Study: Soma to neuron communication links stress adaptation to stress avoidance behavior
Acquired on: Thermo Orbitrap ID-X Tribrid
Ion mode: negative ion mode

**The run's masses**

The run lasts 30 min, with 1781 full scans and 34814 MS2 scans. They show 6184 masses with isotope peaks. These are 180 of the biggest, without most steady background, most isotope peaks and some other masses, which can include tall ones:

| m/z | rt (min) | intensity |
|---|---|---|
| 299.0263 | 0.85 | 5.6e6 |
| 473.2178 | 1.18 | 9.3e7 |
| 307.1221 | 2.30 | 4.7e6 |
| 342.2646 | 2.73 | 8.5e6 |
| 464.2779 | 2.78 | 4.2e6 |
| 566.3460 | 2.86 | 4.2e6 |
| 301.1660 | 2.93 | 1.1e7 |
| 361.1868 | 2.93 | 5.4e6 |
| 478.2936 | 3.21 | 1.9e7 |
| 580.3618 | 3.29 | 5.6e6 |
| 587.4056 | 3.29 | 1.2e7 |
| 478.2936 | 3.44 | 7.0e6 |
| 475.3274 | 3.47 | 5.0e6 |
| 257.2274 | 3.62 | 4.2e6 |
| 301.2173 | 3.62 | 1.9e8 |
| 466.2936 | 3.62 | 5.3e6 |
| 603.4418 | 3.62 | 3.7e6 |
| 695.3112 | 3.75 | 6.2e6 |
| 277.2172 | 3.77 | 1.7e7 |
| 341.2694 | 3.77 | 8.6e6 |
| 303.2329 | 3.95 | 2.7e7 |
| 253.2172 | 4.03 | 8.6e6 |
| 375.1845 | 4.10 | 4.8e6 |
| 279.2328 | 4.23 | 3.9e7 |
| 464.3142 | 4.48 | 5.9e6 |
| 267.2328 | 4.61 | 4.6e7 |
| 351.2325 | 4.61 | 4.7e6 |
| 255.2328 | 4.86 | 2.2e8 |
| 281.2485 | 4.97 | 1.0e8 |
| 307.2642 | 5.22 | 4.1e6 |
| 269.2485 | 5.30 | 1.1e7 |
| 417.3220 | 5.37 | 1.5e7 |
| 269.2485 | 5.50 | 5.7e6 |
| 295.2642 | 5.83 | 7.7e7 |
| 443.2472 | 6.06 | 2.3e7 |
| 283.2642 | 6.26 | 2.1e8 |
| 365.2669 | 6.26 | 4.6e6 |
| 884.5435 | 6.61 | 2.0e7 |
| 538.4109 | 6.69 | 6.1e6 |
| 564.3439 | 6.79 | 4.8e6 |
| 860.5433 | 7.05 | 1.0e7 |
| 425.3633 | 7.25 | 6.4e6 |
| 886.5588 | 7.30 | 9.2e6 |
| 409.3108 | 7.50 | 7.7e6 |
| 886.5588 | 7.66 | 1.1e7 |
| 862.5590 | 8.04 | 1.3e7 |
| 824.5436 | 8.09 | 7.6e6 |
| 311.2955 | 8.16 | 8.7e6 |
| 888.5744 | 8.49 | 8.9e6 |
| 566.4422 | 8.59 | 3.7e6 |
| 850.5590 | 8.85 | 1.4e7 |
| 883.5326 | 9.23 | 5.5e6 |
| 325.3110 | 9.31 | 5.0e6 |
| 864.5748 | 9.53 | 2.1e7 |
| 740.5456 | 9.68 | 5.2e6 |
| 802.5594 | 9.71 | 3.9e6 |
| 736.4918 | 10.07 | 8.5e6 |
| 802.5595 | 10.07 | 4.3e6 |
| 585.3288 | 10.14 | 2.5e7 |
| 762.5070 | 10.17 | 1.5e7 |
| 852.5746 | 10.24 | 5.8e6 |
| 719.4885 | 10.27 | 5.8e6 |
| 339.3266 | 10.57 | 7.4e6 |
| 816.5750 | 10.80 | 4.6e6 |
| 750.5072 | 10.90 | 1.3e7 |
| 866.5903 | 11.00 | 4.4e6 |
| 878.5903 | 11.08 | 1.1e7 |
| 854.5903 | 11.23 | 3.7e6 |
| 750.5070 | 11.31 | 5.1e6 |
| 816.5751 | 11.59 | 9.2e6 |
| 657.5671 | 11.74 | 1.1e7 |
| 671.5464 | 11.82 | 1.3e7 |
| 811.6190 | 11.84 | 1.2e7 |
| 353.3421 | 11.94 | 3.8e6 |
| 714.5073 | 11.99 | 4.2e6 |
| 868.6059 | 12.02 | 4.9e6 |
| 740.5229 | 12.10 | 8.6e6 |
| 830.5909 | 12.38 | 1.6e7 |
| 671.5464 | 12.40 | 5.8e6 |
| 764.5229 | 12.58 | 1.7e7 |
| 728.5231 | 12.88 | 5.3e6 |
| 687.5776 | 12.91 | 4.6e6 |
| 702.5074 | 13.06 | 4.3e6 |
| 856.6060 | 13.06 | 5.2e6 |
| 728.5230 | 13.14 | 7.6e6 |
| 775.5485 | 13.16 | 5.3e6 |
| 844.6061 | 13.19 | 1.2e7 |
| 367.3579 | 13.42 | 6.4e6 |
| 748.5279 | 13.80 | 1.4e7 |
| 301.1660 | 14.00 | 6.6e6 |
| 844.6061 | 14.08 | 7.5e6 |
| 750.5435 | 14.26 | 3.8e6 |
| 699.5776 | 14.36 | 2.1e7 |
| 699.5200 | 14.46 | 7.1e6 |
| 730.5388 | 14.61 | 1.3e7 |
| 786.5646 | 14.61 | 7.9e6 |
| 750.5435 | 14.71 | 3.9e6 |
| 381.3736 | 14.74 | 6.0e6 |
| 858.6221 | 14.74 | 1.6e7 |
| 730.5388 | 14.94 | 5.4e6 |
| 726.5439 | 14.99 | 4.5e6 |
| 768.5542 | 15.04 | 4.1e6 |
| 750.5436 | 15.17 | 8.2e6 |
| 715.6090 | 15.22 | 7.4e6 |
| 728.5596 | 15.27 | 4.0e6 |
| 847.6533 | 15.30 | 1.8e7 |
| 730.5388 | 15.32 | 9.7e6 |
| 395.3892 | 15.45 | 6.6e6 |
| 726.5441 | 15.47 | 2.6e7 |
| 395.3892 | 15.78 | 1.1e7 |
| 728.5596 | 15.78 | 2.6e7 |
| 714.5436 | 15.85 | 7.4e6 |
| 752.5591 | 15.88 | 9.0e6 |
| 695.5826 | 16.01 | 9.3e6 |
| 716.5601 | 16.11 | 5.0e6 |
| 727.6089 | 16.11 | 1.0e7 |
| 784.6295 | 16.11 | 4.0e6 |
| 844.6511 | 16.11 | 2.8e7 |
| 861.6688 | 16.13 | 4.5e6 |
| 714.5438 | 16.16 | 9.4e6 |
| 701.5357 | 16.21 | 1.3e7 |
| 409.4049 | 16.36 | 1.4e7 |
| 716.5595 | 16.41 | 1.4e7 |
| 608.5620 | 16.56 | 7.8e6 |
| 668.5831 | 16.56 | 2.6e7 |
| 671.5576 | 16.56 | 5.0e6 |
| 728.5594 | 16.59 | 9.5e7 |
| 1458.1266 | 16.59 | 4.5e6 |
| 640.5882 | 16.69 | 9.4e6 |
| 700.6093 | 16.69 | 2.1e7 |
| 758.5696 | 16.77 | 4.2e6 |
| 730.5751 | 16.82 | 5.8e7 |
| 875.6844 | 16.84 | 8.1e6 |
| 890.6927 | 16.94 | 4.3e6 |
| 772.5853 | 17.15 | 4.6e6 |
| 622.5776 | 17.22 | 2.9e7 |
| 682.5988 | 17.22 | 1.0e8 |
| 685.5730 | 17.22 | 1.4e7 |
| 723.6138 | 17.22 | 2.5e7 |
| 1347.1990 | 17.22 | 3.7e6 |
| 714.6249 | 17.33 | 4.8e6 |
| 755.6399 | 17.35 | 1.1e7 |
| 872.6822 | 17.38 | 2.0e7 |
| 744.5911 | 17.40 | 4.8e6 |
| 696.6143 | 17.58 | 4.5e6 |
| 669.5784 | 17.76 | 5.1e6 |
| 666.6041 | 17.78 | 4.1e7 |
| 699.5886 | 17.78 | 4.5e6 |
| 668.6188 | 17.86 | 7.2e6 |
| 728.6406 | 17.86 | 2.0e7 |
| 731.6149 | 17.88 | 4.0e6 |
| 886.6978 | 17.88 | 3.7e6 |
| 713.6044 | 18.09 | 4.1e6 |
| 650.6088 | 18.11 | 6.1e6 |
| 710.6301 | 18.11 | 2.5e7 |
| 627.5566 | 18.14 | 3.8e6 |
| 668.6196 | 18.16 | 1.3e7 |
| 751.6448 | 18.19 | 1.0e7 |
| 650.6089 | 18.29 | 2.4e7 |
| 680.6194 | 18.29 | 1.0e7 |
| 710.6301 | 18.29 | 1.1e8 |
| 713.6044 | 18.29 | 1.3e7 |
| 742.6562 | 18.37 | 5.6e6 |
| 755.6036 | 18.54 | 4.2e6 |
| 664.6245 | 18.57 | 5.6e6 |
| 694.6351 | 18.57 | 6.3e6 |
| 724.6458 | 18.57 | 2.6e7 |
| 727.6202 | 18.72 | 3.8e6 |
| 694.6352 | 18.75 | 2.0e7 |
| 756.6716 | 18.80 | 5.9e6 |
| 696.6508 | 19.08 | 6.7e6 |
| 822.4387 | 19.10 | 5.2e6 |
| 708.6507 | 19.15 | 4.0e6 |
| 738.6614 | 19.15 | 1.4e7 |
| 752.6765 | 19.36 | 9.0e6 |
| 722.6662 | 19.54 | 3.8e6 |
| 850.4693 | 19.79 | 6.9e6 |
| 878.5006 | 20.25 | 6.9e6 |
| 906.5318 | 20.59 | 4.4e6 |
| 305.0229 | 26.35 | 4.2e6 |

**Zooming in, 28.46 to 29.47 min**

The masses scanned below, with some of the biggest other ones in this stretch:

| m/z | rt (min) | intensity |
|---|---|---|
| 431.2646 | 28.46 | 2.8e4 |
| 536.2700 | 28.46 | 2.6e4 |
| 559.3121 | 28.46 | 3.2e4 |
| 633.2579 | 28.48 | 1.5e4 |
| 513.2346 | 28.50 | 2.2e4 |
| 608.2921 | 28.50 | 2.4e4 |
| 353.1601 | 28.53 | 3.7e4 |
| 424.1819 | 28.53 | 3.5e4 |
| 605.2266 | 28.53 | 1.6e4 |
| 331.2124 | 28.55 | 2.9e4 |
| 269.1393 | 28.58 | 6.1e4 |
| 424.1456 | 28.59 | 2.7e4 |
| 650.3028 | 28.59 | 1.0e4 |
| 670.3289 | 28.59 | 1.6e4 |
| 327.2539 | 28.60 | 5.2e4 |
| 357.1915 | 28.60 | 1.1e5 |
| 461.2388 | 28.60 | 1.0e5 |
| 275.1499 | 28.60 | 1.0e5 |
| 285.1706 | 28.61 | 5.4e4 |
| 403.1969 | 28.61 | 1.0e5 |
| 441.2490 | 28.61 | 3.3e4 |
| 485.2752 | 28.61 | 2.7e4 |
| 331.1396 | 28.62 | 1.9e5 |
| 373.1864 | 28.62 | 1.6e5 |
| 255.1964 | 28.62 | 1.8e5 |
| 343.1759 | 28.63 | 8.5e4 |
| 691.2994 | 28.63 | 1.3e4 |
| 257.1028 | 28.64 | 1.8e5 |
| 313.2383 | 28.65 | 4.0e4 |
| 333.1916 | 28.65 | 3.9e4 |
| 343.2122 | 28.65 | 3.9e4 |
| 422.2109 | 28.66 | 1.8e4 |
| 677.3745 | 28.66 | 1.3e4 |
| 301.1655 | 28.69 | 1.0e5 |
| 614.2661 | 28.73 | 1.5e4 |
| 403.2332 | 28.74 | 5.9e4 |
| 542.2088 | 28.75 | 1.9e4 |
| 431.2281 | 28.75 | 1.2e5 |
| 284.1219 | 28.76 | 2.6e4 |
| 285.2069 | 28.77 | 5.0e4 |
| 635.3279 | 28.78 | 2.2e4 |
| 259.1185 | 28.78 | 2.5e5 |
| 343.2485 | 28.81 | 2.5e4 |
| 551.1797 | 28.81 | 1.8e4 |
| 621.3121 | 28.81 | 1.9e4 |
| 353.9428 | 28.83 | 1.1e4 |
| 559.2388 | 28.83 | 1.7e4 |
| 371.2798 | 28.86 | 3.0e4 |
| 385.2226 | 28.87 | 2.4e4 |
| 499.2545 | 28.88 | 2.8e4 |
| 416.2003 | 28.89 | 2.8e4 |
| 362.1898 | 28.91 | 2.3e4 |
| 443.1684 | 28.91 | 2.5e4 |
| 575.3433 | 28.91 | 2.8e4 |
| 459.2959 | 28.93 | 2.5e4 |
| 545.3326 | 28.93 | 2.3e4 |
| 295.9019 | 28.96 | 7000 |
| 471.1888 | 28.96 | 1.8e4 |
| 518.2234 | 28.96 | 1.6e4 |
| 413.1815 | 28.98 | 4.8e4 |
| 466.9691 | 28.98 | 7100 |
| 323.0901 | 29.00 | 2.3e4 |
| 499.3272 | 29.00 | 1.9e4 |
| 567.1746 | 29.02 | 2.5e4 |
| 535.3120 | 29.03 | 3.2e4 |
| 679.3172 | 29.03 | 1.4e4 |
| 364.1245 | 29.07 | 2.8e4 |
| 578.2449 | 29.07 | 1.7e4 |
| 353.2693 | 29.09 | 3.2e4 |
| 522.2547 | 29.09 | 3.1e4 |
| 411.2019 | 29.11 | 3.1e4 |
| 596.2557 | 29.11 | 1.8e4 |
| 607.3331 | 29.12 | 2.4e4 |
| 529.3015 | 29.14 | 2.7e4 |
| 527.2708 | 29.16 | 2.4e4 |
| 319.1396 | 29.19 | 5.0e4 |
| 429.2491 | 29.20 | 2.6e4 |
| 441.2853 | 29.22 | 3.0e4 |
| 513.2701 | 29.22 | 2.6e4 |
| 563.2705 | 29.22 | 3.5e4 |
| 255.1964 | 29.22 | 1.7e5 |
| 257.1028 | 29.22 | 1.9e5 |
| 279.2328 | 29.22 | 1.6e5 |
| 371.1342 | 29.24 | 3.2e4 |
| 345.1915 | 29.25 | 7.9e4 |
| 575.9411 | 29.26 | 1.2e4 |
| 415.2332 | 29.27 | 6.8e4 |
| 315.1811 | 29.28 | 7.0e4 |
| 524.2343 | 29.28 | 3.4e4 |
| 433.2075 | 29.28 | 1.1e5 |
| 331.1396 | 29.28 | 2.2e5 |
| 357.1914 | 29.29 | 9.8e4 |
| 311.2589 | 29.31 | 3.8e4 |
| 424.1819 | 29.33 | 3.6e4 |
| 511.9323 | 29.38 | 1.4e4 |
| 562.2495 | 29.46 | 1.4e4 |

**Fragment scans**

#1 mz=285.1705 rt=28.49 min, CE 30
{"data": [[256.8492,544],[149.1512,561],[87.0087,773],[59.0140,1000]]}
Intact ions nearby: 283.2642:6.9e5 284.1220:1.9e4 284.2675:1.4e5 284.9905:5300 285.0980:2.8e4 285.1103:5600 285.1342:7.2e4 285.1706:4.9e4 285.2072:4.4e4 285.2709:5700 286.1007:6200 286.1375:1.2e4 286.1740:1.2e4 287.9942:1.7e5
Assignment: Fragment formulas: 87.0087 C3H3O3-, 59.0140 C2H3O2-. The ion is C15H25O5-. Confidence 0.90.

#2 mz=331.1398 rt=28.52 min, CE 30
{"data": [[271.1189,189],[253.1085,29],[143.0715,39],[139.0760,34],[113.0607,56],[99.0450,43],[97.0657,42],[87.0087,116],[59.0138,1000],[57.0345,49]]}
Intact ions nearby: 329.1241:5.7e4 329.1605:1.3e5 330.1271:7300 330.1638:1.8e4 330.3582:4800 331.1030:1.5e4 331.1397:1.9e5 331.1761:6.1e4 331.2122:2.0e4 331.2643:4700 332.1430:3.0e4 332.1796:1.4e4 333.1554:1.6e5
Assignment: Fragments: 271.1189 C13H19O6-, 87.0087 C3H3O3-, 59.0138 C2H3O2-. The ion is C15H23O8-. Confidence 1.00.

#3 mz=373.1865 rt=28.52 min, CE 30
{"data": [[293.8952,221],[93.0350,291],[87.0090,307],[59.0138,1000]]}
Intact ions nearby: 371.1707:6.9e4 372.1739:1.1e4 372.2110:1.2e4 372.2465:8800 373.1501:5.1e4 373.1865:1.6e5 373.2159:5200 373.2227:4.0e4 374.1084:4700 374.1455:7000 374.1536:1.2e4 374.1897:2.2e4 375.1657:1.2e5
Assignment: Peaks explained: 87.0090 C3H3O3-, 59.0138 C2H3O2-. The ion is C18H29O8-. Confidence 0.91.

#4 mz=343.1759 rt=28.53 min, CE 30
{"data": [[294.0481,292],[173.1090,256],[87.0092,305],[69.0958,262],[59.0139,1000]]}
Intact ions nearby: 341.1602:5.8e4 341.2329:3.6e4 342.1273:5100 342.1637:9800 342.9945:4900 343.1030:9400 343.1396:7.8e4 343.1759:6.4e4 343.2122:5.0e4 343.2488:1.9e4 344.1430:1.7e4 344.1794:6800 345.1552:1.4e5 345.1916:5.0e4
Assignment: Assigned ions: 87.0092 C3H3O3-, 59.0139 C2H3O2-. The ion is C17H27O7-. Confidence 0.92.

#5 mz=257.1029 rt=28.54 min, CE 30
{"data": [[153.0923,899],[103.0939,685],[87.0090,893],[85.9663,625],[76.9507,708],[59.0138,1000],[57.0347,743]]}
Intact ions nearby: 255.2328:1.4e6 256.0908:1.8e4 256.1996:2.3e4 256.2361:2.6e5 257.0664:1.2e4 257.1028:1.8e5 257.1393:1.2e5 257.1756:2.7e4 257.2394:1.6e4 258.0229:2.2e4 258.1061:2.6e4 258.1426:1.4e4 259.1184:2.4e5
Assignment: Assigned ions: 153.0923 C9H13O2-, 87.0090 C3H3O3-, 59.0138 C2H3O2-. The ion is C12H17O6-. Confidence 0.99.

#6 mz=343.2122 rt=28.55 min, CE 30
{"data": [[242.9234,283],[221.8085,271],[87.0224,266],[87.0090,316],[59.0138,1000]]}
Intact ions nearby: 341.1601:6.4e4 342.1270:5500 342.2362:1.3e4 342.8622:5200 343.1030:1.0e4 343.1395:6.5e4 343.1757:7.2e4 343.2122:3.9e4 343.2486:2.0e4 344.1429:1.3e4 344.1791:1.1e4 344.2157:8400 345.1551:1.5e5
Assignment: Assigned ions: 87.0090 C3H3O3-, 59.0138 C2H3O2-. The ion is C18H31O6-. Confidence 0.98.

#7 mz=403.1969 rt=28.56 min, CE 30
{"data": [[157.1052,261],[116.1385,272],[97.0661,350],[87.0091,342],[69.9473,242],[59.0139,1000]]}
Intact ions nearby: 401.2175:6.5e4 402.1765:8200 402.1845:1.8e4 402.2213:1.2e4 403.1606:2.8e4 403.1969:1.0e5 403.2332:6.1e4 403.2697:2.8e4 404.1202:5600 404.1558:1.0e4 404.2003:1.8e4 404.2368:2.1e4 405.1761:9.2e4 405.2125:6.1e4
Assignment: Peaks explained: 97.0661 C6H9O-, 87.0091 C3H3O3-, 59.0139 C2H3O2-. The ion is C19H31O9-. Confidence 0.93.

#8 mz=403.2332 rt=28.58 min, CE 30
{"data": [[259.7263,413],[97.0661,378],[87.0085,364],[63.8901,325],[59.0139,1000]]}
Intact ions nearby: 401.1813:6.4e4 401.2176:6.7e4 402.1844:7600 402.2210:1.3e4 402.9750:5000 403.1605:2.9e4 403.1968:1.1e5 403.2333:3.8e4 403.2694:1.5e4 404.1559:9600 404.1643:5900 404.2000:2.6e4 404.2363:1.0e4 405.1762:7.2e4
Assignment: Fragment formulas: 97.0661 C6H9O-, 59.0139 C2H3O2-. The ion is C20H35O8-. Confidence 0.90.

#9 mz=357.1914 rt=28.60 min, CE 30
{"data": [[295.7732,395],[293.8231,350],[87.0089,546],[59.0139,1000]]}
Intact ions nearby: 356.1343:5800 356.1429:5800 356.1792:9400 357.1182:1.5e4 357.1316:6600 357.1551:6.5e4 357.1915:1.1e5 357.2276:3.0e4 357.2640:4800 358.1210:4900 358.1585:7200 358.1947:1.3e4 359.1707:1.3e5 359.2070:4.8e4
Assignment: Assigned product ions: 87.0089 C3H3O3-, 59.0139 C2H3O2-. The ion is C18H29O7-. Confidence 0.92.

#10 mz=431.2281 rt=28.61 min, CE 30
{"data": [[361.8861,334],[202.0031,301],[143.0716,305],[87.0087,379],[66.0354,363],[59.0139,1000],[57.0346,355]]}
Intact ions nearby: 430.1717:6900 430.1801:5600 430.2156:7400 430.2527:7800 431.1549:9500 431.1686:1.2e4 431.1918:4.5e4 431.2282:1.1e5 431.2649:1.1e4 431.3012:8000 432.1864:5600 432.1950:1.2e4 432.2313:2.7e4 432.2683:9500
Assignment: The ion is C21H35O9-. Confidence 0.96.

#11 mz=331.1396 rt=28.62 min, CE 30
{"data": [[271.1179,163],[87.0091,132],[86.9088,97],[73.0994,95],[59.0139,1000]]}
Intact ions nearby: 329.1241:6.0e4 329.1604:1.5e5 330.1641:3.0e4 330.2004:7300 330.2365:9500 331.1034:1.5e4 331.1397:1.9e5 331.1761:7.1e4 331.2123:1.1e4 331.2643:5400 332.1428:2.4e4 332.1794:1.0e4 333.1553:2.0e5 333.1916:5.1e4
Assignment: Fragments: 271.1179 C13H19O6-, 87.0091 C3H3O3-, 59.0139 C2H3O2-. The ion is C15H23O8-. Confidence 0.99.

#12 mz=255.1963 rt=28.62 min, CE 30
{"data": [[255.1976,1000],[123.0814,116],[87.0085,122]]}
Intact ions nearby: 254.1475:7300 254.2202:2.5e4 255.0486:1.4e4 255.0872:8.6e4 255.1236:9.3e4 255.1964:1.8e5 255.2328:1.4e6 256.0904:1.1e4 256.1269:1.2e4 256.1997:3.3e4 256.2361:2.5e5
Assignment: Assigned ions: 123.0814 C8H11O-, 87.0085 C3H3O3-. The ion is C15H27O3-. Confidence 0.97.

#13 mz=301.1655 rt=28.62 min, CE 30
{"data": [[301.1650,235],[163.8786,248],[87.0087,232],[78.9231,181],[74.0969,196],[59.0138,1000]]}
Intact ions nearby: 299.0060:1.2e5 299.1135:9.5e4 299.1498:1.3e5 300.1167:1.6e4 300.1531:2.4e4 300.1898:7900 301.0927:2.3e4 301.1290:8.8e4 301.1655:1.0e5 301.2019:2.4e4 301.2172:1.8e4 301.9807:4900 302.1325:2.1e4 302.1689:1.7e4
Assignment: Assigned product ions: 87.0087 C3H3O3-, 59.0138 C2H3O2-. The ion is C15H25O6-. Confidence 0.98.

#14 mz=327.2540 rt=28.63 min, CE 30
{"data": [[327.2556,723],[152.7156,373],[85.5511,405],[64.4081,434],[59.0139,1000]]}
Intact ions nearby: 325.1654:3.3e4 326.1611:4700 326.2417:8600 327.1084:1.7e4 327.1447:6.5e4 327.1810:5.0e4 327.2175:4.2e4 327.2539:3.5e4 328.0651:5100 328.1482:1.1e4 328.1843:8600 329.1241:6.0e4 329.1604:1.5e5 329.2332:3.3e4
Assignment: Best ion formula, uncertain: C19H35O4-. This ion alone may not settle the call. The spectrum may be mixed.

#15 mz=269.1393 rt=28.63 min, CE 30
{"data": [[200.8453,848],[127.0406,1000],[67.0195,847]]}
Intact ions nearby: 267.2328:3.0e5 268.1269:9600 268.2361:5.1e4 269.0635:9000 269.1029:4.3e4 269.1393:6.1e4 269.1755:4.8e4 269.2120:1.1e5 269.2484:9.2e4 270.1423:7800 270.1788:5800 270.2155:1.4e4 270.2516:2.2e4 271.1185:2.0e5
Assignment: Peaks explained: 127.0406 C6H7O3-, 67.0195 C4H3O-. The ion is C14H21O5-. Confidence 0.94.

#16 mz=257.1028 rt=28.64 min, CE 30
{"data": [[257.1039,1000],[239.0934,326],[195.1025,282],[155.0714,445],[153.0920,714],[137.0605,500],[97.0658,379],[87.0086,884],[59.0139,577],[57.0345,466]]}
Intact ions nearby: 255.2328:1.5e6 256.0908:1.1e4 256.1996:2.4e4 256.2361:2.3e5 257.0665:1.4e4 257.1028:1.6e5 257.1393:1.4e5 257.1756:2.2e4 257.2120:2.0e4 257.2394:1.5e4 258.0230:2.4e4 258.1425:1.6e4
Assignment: Fragment formulas: 155.0714 C8H11O3-, 153.0920 C9H13O2-, 137.0605 C8H9O2-, 87.0086 C3H3O3-, 59.0139 C2H3O2-, 57.0345 C3H5O-. The ion is C12H17O6-. Confidence 0.98.

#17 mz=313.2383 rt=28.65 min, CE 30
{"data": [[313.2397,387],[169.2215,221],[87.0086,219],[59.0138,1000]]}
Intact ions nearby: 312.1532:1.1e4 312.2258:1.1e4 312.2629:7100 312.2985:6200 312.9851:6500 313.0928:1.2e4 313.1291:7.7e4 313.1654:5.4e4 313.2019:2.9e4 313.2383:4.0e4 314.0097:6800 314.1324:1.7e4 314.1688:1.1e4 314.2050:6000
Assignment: Fragments: 87.0086 C3H3O3-, 59.0138 C2H3O2-. The ion is C18H33O4-. Confidence 0.95.

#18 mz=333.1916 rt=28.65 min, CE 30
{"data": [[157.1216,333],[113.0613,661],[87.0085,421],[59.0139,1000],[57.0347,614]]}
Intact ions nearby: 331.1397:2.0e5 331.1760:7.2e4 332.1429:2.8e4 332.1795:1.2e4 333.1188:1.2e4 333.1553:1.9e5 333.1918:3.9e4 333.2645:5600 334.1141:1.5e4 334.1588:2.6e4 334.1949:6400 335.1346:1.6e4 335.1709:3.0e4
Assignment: Peaks explained: 113.0613 C6H9O2-, 87.0085 C3H3O3-, 59.0139 C2H3O2-, 57.0347 C3H5O-. The ion is C16H29O7-. Confidence 0.98.

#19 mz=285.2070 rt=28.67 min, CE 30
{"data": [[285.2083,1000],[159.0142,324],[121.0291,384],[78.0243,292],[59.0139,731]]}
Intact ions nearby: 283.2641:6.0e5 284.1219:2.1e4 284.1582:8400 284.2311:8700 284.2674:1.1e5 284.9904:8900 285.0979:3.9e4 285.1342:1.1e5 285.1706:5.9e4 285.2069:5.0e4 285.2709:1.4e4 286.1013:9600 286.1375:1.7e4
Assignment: Assigned product ions: 121.0291 C7H5O2-, 59.0139 C2H3O2-. The ion is C16H29O4-. Confidence 0.97.

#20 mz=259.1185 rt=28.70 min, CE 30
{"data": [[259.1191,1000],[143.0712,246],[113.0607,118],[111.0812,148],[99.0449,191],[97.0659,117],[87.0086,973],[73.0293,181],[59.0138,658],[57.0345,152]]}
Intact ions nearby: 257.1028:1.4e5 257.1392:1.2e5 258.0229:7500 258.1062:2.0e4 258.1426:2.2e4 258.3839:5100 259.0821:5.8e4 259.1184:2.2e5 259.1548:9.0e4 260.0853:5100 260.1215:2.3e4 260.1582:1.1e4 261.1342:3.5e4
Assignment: Assigned product ions: 87.0086 C3H3O3-, 59.0138 C2H3O2-. The ion is C12H19O6-. Confidence 1.00.

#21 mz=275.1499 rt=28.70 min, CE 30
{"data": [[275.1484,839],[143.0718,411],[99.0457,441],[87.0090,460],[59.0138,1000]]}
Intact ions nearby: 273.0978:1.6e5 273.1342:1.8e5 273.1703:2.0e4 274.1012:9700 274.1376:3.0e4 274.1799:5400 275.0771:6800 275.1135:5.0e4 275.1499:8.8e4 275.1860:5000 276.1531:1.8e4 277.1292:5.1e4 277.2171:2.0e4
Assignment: Peaks explained: 143.0718 C7H11O3-, 99.0457 C5H7O2-, 87.0090 C3H3O3-, 59.0138 C2H3O2-. The ion is C13H23O6-. Confidence 0.99.

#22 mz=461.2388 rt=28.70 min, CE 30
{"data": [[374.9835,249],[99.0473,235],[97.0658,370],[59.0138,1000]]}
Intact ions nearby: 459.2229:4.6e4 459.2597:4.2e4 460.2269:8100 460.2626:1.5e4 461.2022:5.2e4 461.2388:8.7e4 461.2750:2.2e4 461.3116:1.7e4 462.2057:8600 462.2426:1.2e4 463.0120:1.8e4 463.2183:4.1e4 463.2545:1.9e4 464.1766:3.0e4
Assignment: Fragments: 97.0658 C6H9O-, 59.0138 C2H3O2-. The ion is C22H37O10-. Confidence 0.96.

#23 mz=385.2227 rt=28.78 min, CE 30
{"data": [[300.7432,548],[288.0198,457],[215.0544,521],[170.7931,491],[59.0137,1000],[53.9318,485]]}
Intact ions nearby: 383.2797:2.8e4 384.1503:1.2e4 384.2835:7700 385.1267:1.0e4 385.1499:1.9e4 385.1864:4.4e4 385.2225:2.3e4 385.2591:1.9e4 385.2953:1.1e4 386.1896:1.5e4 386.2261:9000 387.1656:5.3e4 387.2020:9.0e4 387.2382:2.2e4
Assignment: Best ion formula, uncertain: C20H33O7-. This ion alone may not settle the call. Much of the strong signal is not assigned to this ion. The spectrum may be mixed.

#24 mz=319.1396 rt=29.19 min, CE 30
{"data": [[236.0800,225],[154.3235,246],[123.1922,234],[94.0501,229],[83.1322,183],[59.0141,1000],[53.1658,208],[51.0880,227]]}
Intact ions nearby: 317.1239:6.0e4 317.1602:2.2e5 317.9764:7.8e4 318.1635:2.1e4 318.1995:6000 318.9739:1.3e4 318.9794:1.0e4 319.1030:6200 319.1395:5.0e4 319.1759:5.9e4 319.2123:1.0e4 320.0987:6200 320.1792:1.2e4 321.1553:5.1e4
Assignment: The ion is C14H23O8-. Much of the strong signal is not assigned to this ion. The spectrum may be mixed.

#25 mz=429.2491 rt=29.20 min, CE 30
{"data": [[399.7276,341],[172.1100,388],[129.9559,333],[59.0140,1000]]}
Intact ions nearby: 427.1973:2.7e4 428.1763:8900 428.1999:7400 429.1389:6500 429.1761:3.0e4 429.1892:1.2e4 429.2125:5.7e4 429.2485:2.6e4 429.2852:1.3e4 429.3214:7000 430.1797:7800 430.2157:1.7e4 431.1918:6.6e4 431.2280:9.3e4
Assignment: Best ion formula, uncertain: C22H37O8-. This scan alone may not settle the call. Confidence 0.85. The spectrum may be mixed.

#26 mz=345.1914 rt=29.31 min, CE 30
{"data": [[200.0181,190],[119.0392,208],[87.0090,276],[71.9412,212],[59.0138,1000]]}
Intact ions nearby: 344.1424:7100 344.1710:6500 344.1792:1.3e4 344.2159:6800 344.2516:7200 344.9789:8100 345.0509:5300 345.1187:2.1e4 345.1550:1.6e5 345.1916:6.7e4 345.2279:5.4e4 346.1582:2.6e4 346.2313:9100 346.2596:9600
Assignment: Fragments: 87.0090 C3H3O3-, 59.0138 C2H3O2-. The ion is C17H29O7-. Confidence 0.93.

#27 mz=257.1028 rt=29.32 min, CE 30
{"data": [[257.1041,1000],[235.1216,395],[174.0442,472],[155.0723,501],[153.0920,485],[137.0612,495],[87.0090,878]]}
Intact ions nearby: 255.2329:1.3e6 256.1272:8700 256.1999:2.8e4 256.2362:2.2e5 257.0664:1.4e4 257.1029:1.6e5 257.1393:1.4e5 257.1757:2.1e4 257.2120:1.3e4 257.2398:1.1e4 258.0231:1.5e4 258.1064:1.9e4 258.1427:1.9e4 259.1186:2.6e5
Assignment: Assigned ions: 155.0723 C8H11O3-, 87.0090 C3H3O3-. The ion is C12H17O6-. Confidence 0.98.

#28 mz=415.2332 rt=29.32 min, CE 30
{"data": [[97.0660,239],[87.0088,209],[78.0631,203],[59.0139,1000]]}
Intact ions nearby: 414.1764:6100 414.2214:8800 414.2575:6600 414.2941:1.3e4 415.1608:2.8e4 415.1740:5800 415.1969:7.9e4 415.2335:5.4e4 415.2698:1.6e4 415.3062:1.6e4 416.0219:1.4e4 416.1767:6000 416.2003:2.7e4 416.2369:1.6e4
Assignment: Assigned ions: 97.0660 C6H9O-, 59.0139 C2H3O2-. The ion is C21H35O8-. Confidence 0.93.

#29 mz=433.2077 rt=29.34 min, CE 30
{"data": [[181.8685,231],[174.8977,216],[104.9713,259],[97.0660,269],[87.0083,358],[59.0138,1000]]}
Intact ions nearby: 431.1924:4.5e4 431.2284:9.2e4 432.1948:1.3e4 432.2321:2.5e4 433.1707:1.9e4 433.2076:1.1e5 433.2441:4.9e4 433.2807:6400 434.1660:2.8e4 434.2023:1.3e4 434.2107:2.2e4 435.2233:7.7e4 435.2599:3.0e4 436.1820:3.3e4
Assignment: Peaks explained: 97.0660 C6H9O-, 87.0083 C3H3O3-, 59.0138 C2H3O2-. The ion is C20H33O10-. Confidence 0.91.

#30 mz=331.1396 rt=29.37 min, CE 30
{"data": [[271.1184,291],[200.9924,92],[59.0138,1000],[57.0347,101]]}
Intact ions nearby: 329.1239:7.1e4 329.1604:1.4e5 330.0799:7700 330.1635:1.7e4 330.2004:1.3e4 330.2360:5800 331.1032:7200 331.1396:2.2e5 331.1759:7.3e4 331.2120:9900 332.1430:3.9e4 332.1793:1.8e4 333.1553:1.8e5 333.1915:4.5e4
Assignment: Assigned ions: 271.1184 C13H19O6-, 59.0138 C2H3O2-, 57.0347 C3H5O-. The ion is C15H23O8-. Confidence 0.99.

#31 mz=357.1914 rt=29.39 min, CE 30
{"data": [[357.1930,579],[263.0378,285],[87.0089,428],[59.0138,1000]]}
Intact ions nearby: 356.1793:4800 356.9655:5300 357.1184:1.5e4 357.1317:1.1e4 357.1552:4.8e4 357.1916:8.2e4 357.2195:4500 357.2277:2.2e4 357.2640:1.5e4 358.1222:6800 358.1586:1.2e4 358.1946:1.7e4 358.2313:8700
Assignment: Fragment formulas: 87.0089 C3H3O3-, 59.0138 C2H3O2-. The ion is C18H29O7-. Confidence 0.95.

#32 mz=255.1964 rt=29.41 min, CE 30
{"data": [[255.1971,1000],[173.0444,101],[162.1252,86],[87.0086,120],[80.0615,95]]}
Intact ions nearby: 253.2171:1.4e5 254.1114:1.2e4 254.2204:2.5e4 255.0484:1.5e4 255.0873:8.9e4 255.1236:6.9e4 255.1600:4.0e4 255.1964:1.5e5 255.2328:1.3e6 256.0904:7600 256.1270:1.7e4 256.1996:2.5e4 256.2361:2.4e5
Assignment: The ion is C15H27O3-. Confidence 0.95.

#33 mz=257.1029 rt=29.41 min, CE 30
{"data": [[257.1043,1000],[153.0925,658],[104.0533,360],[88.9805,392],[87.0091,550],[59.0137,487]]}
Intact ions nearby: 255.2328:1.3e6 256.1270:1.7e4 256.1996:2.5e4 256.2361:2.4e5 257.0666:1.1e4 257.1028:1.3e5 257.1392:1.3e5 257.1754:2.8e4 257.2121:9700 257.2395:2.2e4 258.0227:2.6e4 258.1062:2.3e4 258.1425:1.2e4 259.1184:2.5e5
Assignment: Fragment formulas: 153.0925 C9H13O2-, 87.0091 C3H3O3-, 59.0137 C2H3O2-. The ion is C12H17O6-. Confidence 0.94.
Candidates for C12H18O6 [M-H]-, with the chance of each:
3,5-diacetyloxy-4-methylcyclohexane-1-carboxylic acid, CC(=O)OC1CC(C(=O)O)CC(OC(C)=O)C1C, p=0.04
6-acetyloxy-2-ethoxycarbonyl-2-methylhex-3-enoic acid, CCOC(=O)C(C)(C=CCCOC(C)=O)C(=O)O, p=0.04
dicyclobutyl (2R,3R)-2,3-dihydroxybutanedioate, O=C(OC1CCC1)C(O)C(O)C(=O)OC1CCC1, p=0.03
other, p=0.89

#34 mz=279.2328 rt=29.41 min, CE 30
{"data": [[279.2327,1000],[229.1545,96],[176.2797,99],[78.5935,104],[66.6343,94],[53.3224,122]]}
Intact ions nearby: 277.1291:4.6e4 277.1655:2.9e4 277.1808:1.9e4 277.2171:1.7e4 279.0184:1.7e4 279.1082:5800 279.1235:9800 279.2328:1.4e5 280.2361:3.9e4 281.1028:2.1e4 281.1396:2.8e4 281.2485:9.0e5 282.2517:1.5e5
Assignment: The ion is C18H31O2-. This scan alone may not settle the call.

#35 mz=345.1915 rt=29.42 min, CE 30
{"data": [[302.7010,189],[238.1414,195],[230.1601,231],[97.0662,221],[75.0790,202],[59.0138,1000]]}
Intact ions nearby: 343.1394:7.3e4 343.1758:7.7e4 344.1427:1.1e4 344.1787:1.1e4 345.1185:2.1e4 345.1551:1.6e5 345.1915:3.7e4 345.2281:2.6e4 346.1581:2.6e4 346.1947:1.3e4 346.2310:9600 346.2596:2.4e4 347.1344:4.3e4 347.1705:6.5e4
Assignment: Assigned product ions: 97.0662 C6H9O-, 59.0138 C2H3O2-. Best ion formula, uncertain: C17H29O7-. Confidence 0.65. The spectrum may be mixed.

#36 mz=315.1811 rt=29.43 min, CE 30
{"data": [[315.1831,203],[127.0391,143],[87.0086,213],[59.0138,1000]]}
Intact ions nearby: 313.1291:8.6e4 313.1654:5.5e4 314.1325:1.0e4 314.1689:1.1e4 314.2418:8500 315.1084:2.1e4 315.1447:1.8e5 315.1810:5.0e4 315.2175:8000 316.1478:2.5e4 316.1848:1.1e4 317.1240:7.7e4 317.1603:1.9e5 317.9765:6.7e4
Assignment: Peaks explained: 127.0391 C6H7O3-, 87.0086 C3H3O3-, 59.0138 C2H3O2-. The ion is C16H27O6-. Confidence 0.99.

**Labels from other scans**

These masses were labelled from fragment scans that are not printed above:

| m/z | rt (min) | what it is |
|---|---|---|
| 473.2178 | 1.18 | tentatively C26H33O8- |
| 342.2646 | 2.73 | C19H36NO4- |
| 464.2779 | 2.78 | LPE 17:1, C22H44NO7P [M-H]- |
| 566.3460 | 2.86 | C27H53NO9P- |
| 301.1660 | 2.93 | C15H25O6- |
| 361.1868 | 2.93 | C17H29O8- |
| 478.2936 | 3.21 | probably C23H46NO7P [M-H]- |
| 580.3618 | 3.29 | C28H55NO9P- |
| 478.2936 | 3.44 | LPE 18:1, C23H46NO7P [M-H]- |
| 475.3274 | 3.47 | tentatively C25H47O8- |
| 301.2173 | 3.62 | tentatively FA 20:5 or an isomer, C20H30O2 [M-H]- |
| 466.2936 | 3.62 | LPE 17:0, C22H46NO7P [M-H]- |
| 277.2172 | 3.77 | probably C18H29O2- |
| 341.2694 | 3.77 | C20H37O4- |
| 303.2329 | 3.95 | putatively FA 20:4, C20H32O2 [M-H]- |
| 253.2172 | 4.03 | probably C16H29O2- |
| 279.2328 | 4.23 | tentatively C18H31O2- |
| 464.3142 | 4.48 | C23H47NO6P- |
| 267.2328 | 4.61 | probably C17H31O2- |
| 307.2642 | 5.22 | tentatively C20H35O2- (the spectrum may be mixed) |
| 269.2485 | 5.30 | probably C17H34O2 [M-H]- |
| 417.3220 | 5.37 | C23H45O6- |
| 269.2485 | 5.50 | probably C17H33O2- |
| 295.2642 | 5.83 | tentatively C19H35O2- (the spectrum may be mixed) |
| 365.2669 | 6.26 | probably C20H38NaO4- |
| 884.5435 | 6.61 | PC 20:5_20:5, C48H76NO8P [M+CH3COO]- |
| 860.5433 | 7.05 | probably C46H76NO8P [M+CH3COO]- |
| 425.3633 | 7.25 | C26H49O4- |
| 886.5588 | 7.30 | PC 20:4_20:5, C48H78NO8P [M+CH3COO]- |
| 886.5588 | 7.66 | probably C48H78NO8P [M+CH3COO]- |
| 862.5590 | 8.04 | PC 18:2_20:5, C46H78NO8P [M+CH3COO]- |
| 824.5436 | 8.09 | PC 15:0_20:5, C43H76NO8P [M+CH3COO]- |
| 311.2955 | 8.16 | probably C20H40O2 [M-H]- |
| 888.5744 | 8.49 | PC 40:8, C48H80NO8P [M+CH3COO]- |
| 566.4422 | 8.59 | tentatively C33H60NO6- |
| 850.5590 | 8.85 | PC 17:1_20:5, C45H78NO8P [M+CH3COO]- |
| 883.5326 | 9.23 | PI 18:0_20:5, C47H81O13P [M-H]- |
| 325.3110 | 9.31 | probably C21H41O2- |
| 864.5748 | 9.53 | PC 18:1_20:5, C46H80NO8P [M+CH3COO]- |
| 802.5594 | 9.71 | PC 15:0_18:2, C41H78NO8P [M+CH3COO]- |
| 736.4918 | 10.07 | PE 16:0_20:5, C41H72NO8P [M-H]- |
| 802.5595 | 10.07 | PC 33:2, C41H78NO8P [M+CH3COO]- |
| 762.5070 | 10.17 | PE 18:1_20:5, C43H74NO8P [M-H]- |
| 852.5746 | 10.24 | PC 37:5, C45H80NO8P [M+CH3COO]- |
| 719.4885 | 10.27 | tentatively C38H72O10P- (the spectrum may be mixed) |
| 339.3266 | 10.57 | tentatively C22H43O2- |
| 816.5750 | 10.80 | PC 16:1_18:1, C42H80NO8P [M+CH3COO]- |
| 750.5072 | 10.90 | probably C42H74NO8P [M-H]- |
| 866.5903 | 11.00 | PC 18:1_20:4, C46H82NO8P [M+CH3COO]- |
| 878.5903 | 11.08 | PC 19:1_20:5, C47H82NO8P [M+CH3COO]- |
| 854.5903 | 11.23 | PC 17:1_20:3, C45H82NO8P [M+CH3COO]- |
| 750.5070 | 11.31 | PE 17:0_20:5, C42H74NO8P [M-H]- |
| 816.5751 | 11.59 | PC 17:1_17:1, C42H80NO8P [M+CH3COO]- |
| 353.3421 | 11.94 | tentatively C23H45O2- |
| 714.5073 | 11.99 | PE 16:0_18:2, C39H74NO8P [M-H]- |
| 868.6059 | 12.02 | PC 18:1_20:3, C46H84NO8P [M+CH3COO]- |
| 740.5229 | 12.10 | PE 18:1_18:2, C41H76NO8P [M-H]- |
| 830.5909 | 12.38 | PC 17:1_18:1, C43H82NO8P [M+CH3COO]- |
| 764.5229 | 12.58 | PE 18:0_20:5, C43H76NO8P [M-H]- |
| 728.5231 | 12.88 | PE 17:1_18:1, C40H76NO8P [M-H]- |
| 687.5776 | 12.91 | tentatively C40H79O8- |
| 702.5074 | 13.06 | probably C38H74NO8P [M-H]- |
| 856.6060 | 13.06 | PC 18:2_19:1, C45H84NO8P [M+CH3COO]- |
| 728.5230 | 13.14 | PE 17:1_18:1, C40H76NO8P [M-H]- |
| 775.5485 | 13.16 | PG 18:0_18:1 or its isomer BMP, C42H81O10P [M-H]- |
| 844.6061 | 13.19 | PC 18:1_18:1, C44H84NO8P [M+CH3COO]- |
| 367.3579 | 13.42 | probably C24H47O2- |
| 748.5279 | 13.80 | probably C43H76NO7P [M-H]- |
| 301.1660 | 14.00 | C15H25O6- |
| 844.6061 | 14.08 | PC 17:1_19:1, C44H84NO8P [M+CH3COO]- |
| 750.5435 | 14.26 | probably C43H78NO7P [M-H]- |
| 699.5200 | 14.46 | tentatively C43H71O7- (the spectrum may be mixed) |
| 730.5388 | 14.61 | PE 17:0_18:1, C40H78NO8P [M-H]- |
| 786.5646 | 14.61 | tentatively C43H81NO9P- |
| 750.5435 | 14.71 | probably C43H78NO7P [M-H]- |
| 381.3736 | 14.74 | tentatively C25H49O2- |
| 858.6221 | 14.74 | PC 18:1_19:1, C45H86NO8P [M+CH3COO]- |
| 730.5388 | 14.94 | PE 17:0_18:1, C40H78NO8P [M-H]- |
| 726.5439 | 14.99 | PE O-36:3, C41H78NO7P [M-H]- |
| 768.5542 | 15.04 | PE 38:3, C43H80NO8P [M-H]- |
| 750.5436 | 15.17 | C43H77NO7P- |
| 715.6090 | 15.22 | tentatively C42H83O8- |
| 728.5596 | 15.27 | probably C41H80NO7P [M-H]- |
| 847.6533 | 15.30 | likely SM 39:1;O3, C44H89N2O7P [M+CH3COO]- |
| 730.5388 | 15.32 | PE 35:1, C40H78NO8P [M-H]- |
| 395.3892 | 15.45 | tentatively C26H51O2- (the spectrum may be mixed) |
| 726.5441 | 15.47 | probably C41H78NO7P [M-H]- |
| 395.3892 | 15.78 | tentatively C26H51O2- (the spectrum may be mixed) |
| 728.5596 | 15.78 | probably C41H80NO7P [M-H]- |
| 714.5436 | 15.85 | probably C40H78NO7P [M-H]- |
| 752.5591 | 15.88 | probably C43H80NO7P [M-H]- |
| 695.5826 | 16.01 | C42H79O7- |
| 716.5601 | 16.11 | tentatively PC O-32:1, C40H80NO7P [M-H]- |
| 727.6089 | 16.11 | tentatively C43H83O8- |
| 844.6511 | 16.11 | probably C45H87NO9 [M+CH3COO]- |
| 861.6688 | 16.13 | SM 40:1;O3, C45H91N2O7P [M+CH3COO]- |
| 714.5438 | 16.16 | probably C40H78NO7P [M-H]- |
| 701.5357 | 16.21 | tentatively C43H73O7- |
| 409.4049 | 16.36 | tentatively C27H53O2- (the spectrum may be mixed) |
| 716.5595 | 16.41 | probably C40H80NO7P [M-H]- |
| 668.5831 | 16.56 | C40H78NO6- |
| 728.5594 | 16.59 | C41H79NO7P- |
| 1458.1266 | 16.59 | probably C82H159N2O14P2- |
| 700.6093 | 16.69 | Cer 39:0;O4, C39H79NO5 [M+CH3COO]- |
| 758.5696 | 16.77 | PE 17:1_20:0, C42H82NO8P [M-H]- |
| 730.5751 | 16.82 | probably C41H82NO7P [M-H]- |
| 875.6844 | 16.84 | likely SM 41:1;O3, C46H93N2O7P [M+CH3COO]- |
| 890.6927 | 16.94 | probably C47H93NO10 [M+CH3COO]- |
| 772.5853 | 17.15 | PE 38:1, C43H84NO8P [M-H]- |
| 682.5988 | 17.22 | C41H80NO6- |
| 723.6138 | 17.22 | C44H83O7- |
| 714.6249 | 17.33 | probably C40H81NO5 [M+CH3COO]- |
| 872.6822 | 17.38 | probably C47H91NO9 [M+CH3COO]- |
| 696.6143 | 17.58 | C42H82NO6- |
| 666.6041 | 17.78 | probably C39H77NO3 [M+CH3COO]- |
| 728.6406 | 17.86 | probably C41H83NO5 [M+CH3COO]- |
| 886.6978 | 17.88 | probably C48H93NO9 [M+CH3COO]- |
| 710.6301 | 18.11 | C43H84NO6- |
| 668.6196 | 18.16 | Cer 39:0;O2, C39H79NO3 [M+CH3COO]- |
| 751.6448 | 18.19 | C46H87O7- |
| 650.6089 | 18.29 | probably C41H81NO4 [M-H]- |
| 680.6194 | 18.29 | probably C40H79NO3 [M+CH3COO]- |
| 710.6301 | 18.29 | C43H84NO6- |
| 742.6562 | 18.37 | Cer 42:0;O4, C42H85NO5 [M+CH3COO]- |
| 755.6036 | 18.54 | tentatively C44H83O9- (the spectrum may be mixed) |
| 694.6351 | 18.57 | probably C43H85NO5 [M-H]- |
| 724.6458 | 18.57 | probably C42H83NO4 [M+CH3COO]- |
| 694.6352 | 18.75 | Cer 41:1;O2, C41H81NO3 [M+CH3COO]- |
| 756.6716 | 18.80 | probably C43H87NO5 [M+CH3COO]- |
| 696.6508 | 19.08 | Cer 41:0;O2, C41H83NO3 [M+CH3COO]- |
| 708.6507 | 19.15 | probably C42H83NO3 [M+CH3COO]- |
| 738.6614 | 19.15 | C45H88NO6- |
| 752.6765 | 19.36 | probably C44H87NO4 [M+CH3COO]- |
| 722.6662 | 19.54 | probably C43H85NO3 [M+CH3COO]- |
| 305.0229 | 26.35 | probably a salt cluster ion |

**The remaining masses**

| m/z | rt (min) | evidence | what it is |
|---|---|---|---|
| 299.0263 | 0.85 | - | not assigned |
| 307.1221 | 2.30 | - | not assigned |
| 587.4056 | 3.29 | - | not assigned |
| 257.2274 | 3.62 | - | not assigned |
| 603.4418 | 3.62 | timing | probably [2M-H]- of the molecule that gives 301.2173 (tentatively FA 20:5 or an isomer) |
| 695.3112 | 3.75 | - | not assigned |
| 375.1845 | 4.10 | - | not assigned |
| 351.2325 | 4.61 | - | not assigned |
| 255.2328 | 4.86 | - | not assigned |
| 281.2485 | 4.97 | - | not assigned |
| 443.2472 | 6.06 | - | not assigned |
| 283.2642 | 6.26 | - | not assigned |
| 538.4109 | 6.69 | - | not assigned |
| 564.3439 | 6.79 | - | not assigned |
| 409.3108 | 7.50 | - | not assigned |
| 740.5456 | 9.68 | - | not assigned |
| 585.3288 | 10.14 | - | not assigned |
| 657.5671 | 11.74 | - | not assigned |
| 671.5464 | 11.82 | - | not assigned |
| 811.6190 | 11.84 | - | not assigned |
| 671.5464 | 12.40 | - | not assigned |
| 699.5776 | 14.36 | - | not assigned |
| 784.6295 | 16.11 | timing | probably [M-H]- of the molecule that gives 844.6511 (C45H87NO9) |
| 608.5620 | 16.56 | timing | probably [M-H]- of the molecule that gives 668.5831 (C38H75NO4) |
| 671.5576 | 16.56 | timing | probably [M+NO3]- of the molecule that gives 668.5831 (C38H75NO4) |
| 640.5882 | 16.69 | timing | probably [M-H]- of the molecule that gives 700.6093 (Cer 39:0;O4) |
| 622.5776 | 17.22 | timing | probably [M-H]- of the molecule that gives 682.5988 (C39H77NO4) |
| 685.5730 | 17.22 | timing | probably [M+NO3]- of the molecule that gives 682.5988 (C39H77NO4) |
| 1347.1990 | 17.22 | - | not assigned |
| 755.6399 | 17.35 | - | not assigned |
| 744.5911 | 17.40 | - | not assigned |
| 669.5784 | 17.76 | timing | probably [M+NO3]- of the molecule that gives 666.6041 (C39H77NO3) |
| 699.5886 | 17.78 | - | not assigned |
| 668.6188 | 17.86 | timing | probably [M-H]- of the molecule that gives 728.6406 (C41H83NO5) |
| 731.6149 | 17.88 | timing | probably [M+NO3]- of the molecule that gives 728.6406 (C41H83NO5) |
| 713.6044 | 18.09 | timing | probably [M+NO3]- of the molecule that gives 710.6301 (C41H81NO4) |
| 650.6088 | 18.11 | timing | probably [M-H]- of the molecule that gives 710.6301 (C41H81NO4) |
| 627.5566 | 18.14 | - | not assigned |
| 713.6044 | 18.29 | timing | probably [M+NO3]- of the molecule that gives 650.6089 (C41H81NO4) |
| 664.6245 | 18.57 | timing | probably [M-H]- of the molecule that gives 724.6458 (C42H83NO4) |
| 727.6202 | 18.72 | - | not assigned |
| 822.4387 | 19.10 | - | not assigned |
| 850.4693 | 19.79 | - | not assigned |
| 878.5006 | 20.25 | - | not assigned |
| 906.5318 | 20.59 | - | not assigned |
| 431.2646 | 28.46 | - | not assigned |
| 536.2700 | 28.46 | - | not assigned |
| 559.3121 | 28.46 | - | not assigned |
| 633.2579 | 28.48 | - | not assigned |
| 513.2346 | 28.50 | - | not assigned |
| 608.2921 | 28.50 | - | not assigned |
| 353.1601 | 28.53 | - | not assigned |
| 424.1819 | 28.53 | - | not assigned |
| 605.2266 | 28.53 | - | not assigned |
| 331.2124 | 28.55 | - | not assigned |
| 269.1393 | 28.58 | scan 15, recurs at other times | C14H21O5- (perhaps background, or a peak's tail) |
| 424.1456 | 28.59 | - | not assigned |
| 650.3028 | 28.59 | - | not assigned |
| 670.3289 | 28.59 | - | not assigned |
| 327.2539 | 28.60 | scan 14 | tentatively C19H35O4- (the spectrum may be mixed) |
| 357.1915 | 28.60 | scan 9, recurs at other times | C18H29O7- (perhaps background, or a peak's tail) |
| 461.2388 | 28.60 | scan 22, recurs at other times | C22H37O10- (perhaps background, or a peak's tail) |
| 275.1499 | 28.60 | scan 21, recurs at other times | C13H23O6- (perhaps background, or a peak's tail) |
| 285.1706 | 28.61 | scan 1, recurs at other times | C15H25O5- (perhaps background, or a peak's tail) |
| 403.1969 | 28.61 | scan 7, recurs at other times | C19H31O9- (perhaps background, or a peak's tail) |
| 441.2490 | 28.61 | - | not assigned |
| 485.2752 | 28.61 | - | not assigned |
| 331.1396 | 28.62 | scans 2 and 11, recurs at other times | C15H23O8- (perhaps background, or a peak's tail) |
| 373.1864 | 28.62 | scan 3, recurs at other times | C18H29O8- (perhaps background, or a peak's tail) |
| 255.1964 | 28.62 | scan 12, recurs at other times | C15H27O3- (perhaps background, or a peak's tail) |
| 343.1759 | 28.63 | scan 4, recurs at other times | C17H27O7- (perhaps background, or a peak's tail) |
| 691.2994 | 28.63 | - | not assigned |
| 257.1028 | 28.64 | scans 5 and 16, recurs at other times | C12H17O6- (perhaps background, or a peak's tail) |
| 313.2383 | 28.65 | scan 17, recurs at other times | C18H33O4- (perhaps background, or a peak's tail) |
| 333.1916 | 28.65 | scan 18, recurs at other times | C16H29O7- (perhaps background, or a peak's tail) |
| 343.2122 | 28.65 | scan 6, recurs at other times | C18H31O6- (perhaps background, or a peak's tail) |
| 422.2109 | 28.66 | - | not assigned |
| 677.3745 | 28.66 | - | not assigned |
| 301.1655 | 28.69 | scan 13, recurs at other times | C15H25O6- (perhaps background, or a peak's tail) |
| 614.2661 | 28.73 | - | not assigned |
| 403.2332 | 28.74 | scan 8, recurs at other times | C20H35O8- (perhaps background, or a peak's tail) |
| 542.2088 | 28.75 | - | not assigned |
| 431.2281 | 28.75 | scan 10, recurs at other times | C21H35O9- (perhaps background, or a peak's tail) |
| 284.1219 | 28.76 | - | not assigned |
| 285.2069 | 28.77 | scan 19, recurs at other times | C16H29O4- (perhaps background, or a peak's tail) |
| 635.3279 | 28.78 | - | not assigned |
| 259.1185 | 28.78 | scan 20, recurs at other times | C12H19O6- (perhaps background, or a peak's tail) |
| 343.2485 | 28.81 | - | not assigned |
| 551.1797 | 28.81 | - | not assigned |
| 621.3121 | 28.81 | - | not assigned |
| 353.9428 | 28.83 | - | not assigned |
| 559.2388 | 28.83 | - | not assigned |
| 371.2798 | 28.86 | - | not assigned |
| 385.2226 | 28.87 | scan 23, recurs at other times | tentatively C20H33O7- (the spectrum may be mixed) (perhaps background, or a peak's tail) |
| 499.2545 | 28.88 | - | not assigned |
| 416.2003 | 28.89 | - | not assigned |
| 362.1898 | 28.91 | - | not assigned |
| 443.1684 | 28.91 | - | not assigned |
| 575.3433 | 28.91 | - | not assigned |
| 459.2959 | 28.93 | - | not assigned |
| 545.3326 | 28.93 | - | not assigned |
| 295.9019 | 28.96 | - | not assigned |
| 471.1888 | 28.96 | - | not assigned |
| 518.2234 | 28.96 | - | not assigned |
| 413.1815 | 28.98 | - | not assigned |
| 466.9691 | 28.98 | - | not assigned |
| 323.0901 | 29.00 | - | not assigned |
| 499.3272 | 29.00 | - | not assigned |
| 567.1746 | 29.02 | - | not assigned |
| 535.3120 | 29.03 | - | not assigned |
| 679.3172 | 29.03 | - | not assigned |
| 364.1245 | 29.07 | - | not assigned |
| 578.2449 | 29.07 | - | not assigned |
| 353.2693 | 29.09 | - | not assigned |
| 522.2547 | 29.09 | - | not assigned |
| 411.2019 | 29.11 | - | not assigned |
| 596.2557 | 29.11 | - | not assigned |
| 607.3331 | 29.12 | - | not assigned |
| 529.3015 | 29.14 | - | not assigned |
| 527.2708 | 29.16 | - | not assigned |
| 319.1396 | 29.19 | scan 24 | probably C14H23O8- (the spectrum may be mixed) |
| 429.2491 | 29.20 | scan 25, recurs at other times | tentatively C22H37O8- (the spectrum may be mixed) (perhaps background, or a peak's tail) |
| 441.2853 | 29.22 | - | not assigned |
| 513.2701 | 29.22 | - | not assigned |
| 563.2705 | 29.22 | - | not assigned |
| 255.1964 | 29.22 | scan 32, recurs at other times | C15H27O3- (perhaps background, or a peak's tail) |
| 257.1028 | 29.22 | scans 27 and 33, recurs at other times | C12H17O6- (perhaps background, or a peak's tail) |
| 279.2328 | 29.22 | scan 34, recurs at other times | probably C18H31O2- (perhaps background, or a peak's tail) |
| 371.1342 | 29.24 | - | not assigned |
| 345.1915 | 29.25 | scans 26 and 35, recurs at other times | C17H29O7- (perhaps background, or a peak's tail) |
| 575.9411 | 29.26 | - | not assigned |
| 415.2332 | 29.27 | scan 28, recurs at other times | C21H35O8- (perhaps background, or a peak's tail) |
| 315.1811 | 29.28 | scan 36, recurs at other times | C16H27O6- (perhaps background, or a peak's tail) |
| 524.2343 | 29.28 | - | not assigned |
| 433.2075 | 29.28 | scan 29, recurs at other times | C20H33O10- (perhaps background, or a peak's tail) |
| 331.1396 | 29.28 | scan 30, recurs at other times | C15H23O8- (perhaps background, or a peak's tail) |
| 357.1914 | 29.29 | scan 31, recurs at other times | C18H29O7- (perhaps background, or a peak's tail) |
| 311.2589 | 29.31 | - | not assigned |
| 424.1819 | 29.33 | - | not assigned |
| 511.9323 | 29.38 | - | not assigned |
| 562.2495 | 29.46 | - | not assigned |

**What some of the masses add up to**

- At 3.62 min, 2 masses probably come from one molecule, tentatively FA 20:5 or an isomer (C20H30O2): 301.2173 [M-H]- and 603.4418 [2M-H]-.
- At 16.11 min, 2 masses probably come from one molecule, C45H87NO9: 844.6511 [M+CH3COO]- and 784.6295 [M-H]-.
- At 16.56 min, 3 masses probably come from one molecule, C38H75NO4: 668.5831 [M+CH3COO]-, 608.5620 [M-H]- and 671.5576 [M+NO3]-.
- At 16.69 min, 2 masses probably come from one molecule, Cer 39:0;O4 (C39H79NO5): 700.6093 [M+CH3COO]- and 640.5882 [M-H]-.
- At 17.22 min, 3 masses probably come from one molecule, C39H77NO4: 682.5988 [M+CH3COO]-, 622.5776 [M-H]- and 685.5730 [M+NO3]-.
- At 17.78 min, 2 masses probably come from one molecule, C39H77NO3: 666.6041 [M+CH3COO]- and 669.5784 [M+NO3]-.
- At 17.86 min, 3 masses probably come from one molecule, C41H83NO5: 728.6406 [M+CH3COO]-, 668.6188 [M-H]- and 731.6149 [M+NO3]-.
- At 18.11 min, 3 masses probably come from one molecule, C41H81NO4: 710.6301 [M+CH3COO]-, 650.6088 [M-H]- and 713.6044 [M+NO3]-.
- At 18.29 min, 2 masses probably come from one molecule, C41H81NO4: 650.6089 [M-H]- and 713.6044 [M+NO3]-.
- At 18.57 min, 2 masses probably come from one molecule, C42H83NO4: 724.6458 [M+CH3COO]- and 664.6245 [M-H]-.